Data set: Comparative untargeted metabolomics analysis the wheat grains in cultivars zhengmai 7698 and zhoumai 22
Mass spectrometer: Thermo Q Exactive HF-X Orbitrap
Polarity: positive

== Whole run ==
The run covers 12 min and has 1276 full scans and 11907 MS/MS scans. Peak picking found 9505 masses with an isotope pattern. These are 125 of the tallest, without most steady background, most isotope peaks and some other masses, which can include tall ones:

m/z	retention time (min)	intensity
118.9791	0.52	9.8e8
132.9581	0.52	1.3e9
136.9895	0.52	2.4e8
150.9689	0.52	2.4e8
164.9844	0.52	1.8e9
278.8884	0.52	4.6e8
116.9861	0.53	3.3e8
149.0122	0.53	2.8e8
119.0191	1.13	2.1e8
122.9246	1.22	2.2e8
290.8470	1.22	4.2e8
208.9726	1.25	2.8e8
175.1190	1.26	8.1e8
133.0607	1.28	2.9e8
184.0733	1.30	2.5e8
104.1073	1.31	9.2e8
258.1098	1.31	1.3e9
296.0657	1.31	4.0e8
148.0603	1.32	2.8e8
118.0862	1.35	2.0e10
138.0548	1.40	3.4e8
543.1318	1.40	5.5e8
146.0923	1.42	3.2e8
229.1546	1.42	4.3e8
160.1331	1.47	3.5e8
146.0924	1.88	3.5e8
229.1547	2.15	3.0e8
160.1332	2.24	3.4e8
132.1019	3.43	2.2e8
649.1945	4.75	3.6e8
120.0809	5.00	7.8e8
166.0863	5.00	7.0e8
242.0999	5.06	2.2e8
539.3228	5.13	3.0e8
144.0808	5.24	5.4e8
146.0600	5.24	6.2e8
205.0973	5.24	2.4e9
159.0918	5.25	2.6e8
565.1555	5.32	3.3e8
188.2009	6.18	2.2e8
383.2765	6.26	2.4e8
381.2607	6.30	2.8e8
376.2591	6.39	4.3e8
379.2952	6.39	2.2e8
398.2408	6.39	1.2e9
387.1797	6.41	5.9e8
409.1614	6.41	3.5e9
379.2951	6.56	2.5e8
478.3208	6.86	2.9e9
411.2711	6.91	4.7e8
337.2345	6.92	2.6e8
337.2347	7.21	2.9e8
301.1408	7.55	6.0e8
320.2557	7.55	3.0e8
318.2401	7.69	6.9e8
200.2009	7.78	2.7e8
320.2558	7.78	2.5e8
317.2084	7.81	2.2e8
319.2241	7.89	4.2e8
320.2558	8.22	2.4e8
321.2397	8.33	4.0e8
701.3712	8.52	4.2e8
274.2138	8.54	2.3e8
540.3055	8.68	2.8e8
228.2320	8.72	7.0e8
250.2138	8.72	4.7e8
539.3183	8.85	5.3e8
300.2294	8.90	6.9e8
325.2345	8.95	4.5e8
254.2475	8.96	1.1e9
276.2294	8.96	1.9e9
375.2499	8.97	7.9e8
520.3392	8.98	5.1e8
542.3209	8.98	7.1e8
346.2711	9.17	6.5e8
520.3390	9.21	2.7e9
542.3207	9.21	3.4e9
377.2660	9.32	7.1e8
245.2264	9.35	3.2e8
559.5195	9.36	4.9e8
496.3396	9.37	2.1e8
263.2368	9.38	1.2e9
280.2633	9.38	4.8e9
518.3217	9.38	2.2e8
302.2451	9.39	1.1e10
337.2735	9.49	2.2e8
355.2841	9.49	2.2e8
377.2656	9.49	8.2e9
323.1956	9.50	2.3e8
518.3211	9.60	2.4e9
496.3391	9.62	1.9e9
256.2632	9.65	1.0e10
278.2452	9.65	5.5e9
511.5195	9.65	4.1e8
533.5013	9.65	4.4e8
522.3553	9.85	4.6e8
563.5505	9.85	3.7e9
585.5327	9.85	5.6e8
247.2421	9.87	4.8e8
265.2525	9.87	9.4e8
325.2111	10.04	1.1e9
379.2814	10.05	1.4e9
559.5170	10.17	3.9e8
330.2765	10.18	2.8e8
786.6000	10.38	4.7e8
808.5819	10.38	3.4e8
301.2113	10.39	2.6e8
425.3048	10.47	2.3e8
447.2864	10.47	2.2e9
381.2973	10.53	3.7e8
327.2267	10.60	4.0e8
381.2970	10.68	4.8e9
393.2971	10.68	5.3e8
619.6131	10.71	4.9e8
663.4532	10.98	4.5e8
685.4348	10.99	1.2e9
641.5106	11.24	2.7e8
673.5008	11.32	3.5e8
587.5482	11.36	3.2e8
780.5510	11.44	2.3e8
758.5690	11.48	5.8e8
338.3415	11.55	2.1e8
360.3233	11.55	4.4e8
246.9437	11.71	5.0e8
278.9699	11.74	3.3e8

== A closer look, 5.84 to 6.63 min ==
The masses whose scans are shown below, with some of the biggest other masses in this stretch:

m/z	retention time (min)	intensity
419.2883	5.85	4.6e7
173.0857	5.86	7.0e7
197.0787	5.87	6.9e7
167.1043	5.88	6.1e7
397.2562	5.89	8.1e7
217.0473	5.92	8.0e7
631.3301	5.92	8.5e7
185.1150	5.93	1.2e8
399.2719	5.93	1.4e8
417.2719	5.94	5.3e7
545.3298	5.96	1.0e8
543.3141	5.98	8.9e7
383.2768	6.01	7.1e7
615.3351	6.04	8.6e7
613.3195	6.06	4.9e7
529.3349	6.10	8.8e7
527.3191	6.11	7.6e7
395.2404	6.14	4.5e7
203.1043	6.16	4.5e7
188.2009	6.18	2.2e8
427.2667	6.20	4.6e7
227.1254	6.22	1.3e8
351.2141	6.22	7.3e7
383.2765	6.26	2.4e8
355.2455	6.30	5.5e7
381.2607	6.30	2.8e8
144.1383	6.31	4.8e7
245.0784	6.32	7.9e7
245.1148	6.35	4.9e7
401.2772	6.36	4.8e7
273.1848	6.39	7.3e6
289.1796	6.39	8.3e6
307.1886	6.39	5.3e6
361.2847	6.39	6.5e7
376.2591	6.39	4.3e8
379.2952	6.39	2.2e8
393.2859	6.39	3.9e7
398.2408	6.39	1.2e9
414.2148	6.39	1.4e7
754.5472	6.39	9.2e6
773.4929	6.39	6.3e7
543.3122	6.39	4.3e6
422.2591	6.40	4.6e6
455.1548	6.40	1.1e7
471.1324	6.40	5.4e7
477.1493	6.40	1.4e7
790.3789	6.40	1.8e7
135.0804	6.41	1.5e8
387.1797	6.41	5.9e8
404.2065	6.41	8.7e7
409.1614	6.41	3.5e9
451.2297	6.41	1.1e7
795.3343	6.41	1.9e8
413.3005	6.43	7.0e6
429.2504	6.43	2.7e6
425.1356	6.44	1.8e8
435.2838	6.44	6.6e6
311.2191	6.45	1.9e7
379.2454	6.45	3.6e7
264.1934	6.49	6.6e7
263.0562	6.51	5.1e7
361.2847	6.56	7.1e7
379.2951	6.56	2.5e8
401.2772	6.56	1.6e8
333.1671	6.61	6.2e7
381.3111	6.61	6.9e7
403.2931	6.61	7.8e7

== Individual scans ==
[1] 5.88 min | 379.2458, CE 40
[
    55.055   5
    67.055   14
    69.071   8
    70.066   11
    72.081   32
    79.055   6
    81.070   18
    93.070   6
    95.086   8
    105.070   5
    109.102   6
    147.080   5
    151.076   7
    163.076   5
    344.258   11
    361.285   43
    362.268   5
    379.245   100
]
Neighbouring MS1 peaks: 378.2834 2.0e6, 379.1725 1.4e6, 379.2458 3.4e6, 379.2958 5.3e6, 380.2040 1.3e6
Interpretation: Small ions: 109.102 C8H13+, 105.070 C8H9+, 95.086 C7H11+, 93.070 C7H9+, 81.070 C6H9+, 79.055 C6H7+, 72.081 C4H10N+, 70.066 C4H8N+, 69.071 C5H9+, 67.055 C5H7+, 55.055 C4H7+. The spectrum may be mixed.

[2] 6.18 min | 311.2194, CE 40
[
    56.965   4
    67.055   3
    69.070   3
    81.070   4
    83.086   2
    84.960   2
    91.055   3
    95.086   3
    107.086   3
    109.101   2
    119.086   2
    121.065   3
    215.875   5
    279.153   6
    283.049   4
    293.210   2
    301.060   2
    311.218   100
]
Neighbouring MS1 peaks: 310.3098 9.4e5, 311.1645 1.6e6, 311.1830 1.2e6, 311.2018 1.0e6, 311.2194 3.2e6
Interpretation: Precursor loses H2O to 293.210. Small ions: 109.101 C8H13+, 107.086 C8H11+, 95.086 C7H11+, 91.055 C7H7+, 83.086 C6H11+, 81.070 C6H9+, 69.070 C5H9+, 67.055 C5H7+. The spectrum may be mixed.

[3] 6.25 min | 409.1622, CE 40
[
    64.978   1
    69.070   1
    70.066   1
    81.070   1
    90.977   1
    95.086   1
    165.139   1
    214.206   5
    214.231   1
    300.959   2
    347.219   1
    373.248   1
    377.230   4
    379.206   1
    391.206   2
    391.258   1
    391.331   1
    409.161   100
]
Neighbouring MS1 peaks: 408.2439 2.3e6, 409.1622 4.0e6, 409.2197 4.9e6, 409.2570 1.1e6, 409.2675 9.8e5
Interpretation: Small ions: 165.139 C10H17N2+, 95.086 C7H11+, 81.070 C6H9+, 70.066 C4H8N+, 69.070 C5H9+. The spectrum may be mixed.

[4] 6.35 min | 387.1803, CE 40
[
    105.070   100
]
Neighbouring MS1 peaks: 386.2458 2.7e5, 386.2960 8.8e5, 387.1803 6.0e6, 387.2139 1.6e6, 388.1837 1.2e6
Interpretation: [M+H]+ of C22H26O6; best candidate, uncertain: Cc1ccc(C2OC3COC(c4ccc(C)cc4)OC3C(C(O)CO)O2)cc1. Estimated probability 0.59.
Assigned peaks:
- 105.070 C8H9+
Chance of each structure for C22H26O6 [M+H]+:
- Cc1ccc(C2OC3COC(c4ccc(C)cc4)OC3C(C(O)CO)O2)cc1 0.59
- other 0.41

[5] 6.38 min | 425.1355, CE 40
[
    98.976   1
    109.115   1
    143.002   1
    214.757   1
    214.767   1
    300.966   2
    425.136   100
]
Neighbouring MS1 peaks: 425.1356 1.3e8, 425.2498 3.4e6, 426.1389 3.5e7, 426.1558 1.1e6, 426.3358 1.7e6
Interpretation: Ion formula C22H26KO6+; adduct and structure open. Another ion of the same compound would help confirm this.

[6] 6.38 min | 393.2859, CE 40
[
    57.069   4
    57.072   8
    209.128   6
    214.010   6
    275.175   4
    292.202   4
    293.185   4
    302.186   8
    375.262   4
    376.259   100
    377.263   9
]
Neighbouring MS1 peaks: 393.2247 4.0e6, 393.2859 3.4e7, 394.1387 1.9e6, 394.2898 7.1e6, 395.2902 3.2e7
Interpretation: [M+NH4]+ of C21H33N3O3; best candidate, uncertain: CC(C)(C)C(=O)Nc1cc(NC(=O)C(C)(C)C)cc(NC(=O)C(C)(C)C)c1. Estimated probability 0.65. Likely class: Benzene and substituted derivatives.
Assigned peaks:
- 209.128 C11H17N2O2+
- 275.175 C16H23N2O2+
- 292.202 C16H26N3O2+
- 376.259 C21H34N3O3+ loss of NH3
Chance of each structure for C21H33N3O3 [M+NH4]+:
- CC(C)(C)C(=O)Nc1cc(NC(=O)C(C)(C)C)cc(NC(=O)C(C)(C)C)c1 0.65
- N-[3,5-bis(2-methylbutanoylamino)phenyl]-2-methylbutanamide, CCC(C)C(=O)Nc1cc(NC(=O)C(C)CC)cc(NC(=O)C(C)CC)c1 0.05
- other 0.30

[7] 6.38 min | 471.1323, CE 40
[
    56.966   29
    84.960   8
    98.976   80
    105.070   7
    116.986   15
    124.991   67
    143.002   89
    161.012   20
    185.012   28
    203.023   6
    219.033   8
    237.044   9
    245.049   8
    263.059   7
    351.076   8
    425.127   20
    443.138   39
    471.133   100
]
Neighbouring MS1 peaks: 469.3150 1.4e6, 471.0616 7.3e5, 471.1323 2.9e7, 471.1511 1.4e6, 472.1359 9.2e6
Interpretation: Precursor loses CO to 443.138, CH2O2 to 425.127. Small ions: 105.070 C8H9+.

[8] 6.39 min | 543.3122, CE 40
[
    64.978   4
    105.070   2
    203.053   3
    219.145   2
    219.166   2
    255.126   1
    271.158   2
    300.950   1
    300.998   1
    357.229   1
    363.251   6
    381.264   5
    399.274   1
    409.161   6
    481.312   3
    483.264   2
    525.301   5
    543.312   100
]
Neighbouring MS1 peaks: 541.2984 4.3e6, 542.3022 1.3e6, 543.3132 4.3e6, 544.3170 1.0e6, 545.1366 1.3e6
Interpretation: Ion formula C26H48NaO10+; adduct and structure open. A better scan would help confirm this.

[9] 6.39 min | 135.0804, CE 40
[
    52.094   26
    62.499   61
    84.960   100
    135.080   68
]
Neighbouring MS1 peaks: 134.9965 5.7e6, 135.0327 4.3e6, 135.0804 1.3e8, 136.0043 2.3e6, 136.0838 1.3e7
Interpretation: Best ion formula, uncertain: C9H11O+. A better scan would help confirm this. Some main peaks are unassigned, so the spectrum may be mixed.

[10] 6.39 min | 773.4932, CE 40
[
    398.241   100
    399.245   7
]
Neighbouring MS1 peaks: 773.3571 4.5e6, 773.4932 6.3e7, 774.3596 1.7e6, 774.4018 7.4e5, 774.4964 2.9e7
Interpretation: Comes out with scan 6, and together they fit one molecule, C21H33N3O3, as [M+NH4]+ there and [2M+Na]+ here. [2M+Na]+ of C21H33N3O3; best candidate, uncertain: CC(C)(C)C(=O)Nc1cc(NC(=O)C(C)(C)C)cc(NC(=O)C(C)(C)C)c1. Another ion of the same compound would help confirm this. Estimated probability 0.60.

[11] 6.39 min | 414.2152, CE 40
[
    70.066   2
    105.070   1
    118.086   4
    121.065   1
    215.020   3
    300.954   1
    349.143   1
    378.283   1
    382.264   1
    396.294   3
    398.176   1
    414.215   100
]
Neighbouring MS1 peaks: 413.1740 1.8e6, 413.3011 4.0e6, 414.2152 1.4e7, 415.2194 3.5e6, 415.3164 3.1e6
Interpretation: Elutes with scan 6, and the two masses fit one molecule, C21H33N3O3, as [M+NH4]+ there and [M+K]+ here. That would make the ion C21H33KN3O3+.

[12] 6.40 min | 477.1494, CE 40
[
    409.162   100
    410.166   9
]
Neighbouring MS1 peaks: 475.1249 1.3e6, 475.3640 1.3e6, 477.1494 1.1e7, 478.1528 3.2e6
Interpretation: Candidate ion formulas, none certain: C23H26FN2O6S+ 0.16.

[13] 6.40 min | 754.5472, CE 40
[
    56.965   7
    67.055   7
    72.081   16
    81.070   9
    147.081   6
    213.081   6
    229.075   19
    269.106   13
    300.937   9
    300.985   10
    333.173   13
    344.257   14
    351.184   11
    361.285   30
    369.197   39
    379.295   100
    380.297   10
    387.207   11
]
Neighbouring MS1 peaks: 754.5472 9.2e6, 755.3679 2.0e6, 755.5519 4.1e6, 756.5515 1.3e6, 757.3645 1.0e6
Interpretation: Small ions: 81.070 C6H9+, 72.081 C4H10N+, 67.055 C5H7+.

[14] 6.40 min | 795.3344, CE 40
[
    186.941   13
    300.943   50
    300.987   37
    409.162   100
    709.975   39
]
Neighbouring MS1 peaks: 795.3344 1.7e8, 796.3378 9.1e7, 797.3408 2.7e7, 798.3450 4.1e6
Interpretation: Appears at about the same time as scan 4, and the two masses fit one molecule, C22H26O6, as [M+H]+ there and [2M+Na]+ here. The ion is then C44H52NaO12+.

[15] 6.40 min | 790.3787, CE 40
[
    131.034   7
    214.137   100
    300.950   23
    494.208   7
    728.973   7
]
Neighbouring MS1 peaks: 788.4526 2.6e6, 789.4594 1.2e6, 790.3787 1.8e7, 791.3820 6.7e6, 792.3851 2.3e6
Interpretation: Ion formula C44H56NO12+; adduct and structure open. Another ion of the same compound would help confirm this.

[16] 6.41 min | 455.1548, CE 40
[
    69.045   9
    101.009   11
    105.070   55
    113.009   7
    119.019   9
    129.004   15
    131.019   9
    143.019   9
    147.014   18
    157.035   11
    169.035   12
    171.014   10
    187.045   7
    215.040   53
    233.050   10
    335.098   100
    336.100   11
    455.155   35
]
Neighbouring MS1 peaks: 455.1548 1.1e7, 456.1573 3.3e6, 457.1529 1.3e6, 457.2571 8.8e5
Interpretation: Small ions: 105.070 C8H9+, 69.045 C3H5N2+.

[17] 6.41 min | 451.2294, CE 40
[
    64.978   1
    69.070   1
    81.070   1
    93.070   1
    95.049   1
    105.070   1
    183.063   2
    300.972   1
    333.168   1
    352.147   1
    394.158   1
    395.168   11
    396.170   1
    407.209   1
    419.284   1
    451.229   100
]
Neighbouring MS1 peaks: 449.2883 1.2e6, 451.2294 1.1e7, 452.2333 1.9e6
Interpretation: Precursor loses C4H8 to 395.168. Small ions: 95.049 C6H7O+, 93.070 C7H9+, 81.070 C6H9+. Candidate ion formulas, none certain: C22H36NaO8+ 0.46.

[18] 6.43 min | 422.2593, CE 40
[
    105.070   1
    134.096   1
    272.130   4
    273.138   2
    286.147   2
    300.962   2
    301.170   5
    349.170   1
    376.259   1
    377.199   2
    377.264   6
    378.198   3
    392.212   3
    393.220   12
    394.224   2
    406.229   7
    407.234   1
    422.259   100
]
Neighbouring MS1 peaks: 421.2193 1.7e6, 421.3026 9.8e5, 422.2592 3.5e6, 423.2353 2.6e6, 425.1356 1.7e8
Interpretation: Best ion formula, uncertain: C29H32N3+. Estimated probability 0.83.
Assigned peaks:
- 105.070 C8H9+
- 134.096 C9H12N+
- 286.147 C20H18N2+•
- 301.170 C21H21N2+
- 349.170 C25H21N2+ loss of C4H11N
- 378.198 C26H24N3+ loss of C3H8
- 392.212 C27H26N3+ loss of C2H6
- 393.220 C27H27N3+•
- 406.229 C28H28N3+ loss of CH4
- 422.259 C29H32N3+ (precursor)

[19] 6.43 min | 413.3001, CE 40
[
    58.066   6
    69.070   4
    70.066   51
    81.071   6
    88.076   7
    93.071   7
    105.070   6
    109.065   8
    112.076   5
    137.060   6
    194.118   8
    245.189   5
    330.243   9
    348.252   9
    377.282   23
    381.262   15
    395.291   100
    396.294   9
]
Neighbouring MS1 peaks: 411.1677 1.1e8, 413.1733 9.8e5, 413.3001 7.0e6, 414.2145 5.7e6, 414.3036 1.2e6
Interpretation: Precursor loses H2O to 395.291. Candidate ion formulas, none certain: C22H41N2O5+ 0.89. The first would be C22H40N2O5 as [M+H]+. Under C22H41N2O5+: fragments: 395.291 C22H39N2O4+, 377.282 C22H37N2O3+, 330.243 C21H32NO2+, 194.118 C11H16NO2+, 137.060 C8H9O2+, 112.076 C6H10NO+, 109.065 C7H9O+, 105.070 C8H9+, 93.071 C7H9+, 88.076 C4H10NO+, 81.071 C6H9+, 70.066 C4H8N+, 69.070 C5H9+, 58.066 C3H8N+.

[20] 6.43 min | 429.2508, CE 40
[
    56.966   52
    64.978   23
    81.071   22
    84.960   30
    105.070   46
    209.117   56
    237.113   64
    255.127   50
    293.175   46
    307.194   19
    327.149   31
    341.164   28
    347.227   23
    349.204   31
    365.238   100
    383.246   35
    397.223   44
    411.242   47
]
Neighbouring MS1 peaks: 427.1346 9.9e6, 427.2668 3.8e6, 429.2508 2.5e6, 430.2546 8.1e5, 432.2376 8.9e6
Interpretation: Precursor loses H2O to 411.242, CH2O2 to 383.246. Small ions: 105.070 C8H9+, 81.071 C6H9+. Candidate ion formulas, none certain: C22H38ClN2O4+ 0.43.

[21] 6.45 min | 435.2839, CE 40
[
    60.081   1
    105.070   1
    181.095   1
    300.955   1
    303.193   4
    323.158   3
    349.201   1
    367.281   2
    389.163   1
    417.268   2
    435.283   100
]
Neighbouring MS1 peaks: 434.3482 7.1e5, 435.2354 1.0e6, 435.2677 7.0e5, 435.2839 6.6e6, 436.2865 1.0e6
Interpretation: Likely formula C22H40N2O5 ([M+Na]+, ion C22H40N2NaO5+). Another ion of the same compound would help confirm this. Estimated probability 0.71.
Assigned peaks:
- 60.081 C3H10N+
- 105.070 C8H9+
- 181.095 C7H14N2NaO2+
- 323.158 C14H24N2NaO5+
- 349.201 C18H30NaO5+ loss of C4H10N2
- 367.281 C20H40NaO4+ loss of C2N2O
- 435.283 C22H40N2NaO5+ (precursor)

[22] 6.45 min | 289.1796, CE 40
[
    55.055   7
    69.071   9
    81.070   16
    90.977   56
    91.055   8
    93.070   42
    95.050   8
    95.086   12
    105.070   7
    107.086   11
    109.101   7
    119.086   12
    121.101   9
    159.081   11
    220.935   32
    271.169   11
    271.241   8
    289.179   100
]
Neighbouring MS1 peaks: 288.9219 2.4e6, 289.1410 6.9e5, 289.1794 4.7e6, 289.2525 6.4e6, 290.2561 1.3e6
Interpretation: Best ion formula, uncertain: C18H25O3+. Estimated probability 0.88. The spectrum may be mixed.
Assigned peaks:
- 55.055 C4H7+
- 69.071 C5H9+
- 81.070 C6H9+
- 91.055 C7H7+
- 93.070 C7H9+
- 95.050 C6H7O+
- 95.086 C7H11+
- 105.070 C8H9+
- 107.086 C8H11+
- 109.101 C8H13+
- 119.086 C9H11+
- 121.101 C9H13+
- 159.081 C11H11O+
- 271.169 C18H23O2+ loss of H2O
- 289.179 C18H25O3+ (precursor)
Chance of each structure for C18H24O3 [M+H]+:
- Estriol, CC12CCC3c4ccc(O)cc4CCC3C1CC(O)C2O 0.24
- Hynapene B, CC1=C(C=CC=CC(=O)O)C2C(C)CC(C)CC2CC1=O 0.05
- other 0.71

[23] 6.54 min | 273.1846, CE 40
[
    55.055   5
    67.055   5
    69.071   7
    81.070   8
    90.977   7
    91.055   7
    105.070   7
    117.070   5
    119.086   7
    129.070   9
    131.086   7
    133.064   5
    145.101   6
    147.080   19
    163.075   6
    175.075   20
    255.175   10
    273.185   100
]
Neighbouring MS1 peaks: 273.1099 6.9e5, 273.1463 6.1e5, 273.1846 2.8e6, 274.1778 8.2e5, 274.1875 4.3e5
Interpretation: Ion formula C18H25O2+; adduct and structure open. Estimated probability 1.00.
Assigned peaks:
- 55.055 C4H7+
- 67.055 C5H7+
- 69.071 C5H9+
- 81.070 C6H9+
- 91.055 C7H7+
- 105.070 C8H9+
- 117.070 C9H9+
- 119.086 C9H11+
- 129.070 C10H9+
- 131.086 C10H11+
- 133.064 C9H9O+
- 145.101 C11H13+
- 147.080 C10H11O+
- 163.075 C10H11O2+
- 175.075 C11H11O2+ loss of C7H14
- 255.175 C18H23O+ loss of H2O
- 273.185 C18H25O2+ (precursor)

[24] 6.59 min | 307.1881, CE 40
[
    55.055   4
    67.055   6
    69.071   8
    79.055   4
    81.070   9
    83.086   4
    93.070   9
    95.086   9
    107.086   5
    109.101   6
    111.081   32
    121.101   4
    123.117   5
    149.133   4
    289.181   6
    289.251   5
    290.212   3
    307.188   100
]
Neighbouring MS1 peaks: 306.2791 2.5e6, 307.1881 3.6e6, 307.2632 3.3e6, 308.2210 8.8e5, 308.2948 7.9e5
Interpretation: Best ion formula, uncertain: C16H28NaO4+. The call may need more than this one scan. Estimated probability 0.58. The spectrum may be mixed.
Assigned peaks:
- 55.055 C4H7+
- 67.055 C5H7+
- 69.071 C5H9+
- 79.055 C6H7+
- 81.070 C6H9+
- 83.086 C6H11+
- 93.070 C7H9+
- 95.086 C7H11+
- 107.086 C8H11+
- 109.101 C8H13+
- 111.081 C7H11O+
- 121.101 C9H13+
- 123.117 C9H15+
- 149.133 C11H17+
- 307.188 C16H28NaO4+ (precursor)

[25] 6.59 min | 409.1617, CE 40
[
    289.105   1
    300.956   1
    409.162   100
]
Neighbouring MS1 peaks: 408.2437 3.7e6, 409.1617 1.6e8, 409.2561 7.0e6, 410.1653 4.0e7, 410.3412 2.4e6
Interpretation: This mass peaks at the same time as that of scan 4, and together they fit one molecule, C22H26O6, as [M+H]+ there and [M+Na]+ here. That would make the ion C22H26NaO6+.
Assigned peaks:
- 289.105 C14H18NaO5+
- 409.162 C22H26NaO6+ (precursor)

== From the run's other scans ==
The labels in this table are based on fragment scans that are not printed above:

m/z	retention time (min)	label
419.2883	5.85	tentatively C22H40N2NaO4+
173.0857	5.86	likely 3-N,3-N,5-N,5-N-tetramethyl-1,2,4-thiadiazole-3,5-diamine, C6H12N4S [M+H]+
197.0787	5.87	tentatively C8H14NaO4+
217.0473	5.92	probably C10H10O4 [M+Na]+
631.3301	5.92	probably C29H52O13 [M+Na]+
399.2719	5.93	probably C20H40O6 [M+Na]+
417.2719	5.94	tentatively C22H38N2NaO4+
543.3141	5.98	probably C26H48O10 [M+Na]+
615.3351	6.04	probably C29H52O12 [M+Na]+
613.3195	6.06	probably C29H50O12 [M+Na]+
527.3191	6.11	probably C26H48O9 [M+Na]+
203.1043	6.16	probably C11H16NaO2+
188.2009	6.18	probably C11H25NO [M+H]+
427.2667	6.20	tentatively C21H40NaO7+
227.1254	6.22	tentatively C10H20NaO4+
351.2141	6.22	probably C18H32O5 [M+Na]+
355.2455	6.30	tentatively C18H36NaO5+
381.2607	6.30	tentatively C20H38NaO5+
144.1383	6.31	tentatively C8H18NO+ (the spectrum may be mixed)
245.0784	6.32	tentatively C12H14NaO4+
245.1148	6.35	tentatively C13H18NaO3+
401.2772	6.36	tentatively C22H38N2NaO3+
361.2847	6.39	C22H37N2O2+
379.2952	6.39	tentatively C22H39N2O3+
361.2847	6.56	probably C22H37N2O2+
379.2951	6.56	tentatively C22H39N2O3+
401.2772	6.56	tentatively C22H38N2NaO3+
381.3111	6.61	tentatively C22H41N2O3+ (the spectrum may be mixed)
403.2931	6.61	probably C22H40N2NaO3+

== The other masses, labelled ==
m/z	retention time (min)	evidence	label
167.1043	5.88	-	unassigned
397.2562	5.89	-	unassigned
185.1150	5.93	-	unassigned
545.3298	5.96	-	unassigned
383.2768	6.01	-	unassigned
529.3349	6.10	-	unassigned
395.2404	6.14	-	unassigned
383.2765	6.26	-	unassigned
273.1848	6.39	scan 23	C18H25O2+
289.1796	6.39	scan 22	tentatively C18H25O3+ (the spectrum may be mixed)
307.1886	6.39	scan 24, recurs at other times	tentatively C16H28NaO4+ (the spectrum may be mixed) (perhaps background, or a peak's tail)
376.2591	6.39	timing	probably [M+H]+ of the molecule that gives 393.2859 (C21H33N3O3), usually a lab contaminant
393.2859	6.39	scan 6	tentatively CC(C)(C)C(=O)Nc1cc(NC(=O)C(C)(C)C)cc(NC(=O)C(C)(C)C)c1, C21H33N3O3 [M+NH4]+, usually a lab contaminant
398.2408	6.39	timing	probably [M+Na]+ of the molecule that gives 393.2859 (C21H33N3O3), usually a lab contaminant
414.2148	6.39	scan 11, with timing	probably [M+K]+ of the molecule that gives 393.2859 (C21H33N3O3), usually a lab contaminant
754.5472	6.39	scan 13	unassigned
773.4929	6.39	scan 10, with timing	probably [2M+Na]+ of the molecule that gives 393.2859 (C21H33N3O3), usually a lab contaminant
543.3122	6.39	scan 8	probably C26H48NaO10+
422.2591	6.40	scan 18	tentatively C29H32N3+
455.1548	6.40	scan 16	unassigned
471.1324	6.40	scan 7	unassigned
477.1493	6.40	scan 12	unassigned
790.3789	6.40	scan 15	probably C44H56NO12+
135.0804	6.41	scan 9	tentatively C9H11O+ (the spectrum may be mixed)
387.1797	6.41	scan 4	tentatively Cc1ccc(C2OC3COC(c4ccc(C)cc4)OC3C(C(O)CO)O2)cc1, C22H26O6 [M+H]+
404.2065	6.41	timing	probably [M+NH4]+ of the molecule that gives 387.1797 (C22H26O6)
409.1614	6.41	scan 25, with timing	probably [M+Na]+ of the molecule that gives 387.1797 (C22H26O6)
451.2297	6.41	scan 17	unassigned
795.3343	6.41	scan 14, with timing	probably [2M+Na]+ of the molecule that gives 387.1797 (C22H26O6)
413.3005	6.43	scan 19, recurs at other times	unassigned (perhaps background, or a peak's tail)
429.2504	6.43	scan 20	unassigned
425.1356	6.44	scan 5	probably C22H26KO6+
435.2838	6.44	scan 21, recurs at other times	probably C22H40N2O5 [M+Na]+ (perhaps background, or a peak's tail)
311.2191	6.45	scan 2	unassigned
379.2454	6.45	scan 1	unassigned
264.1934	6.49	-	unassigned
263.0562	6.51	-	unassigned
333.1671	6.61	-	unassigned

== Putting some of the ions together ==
- At 6.39 min, 5 masses probably come from one molecule, tentatively CC(C)(C)C(=O)Nc1cc(NC(=O)C(C)(C)C)cc(NC(=O)C(C)(C)C)c1 (C21H33N3O3), usually a lab contaminant: 393.2859 [M+NH4]+, 376.2591 [M+H]+, 398.2408 [M+Na]+, 414.2148 [M+K]+ and 773.4929 [2M+Na]+.
- At 6.41 min, 4 masses probably come from one molecule, tentatively Cc1ccc(C2OC3COC(c4ccc(C)cc4)OC3C(C(O)CO)O2)cc1 (C22H26O6): 387.1797 [M+H]+, 409.1614 [M+Na]+, 404.2065 [M+NH4]+ and 795.3343 [2M+Na]+.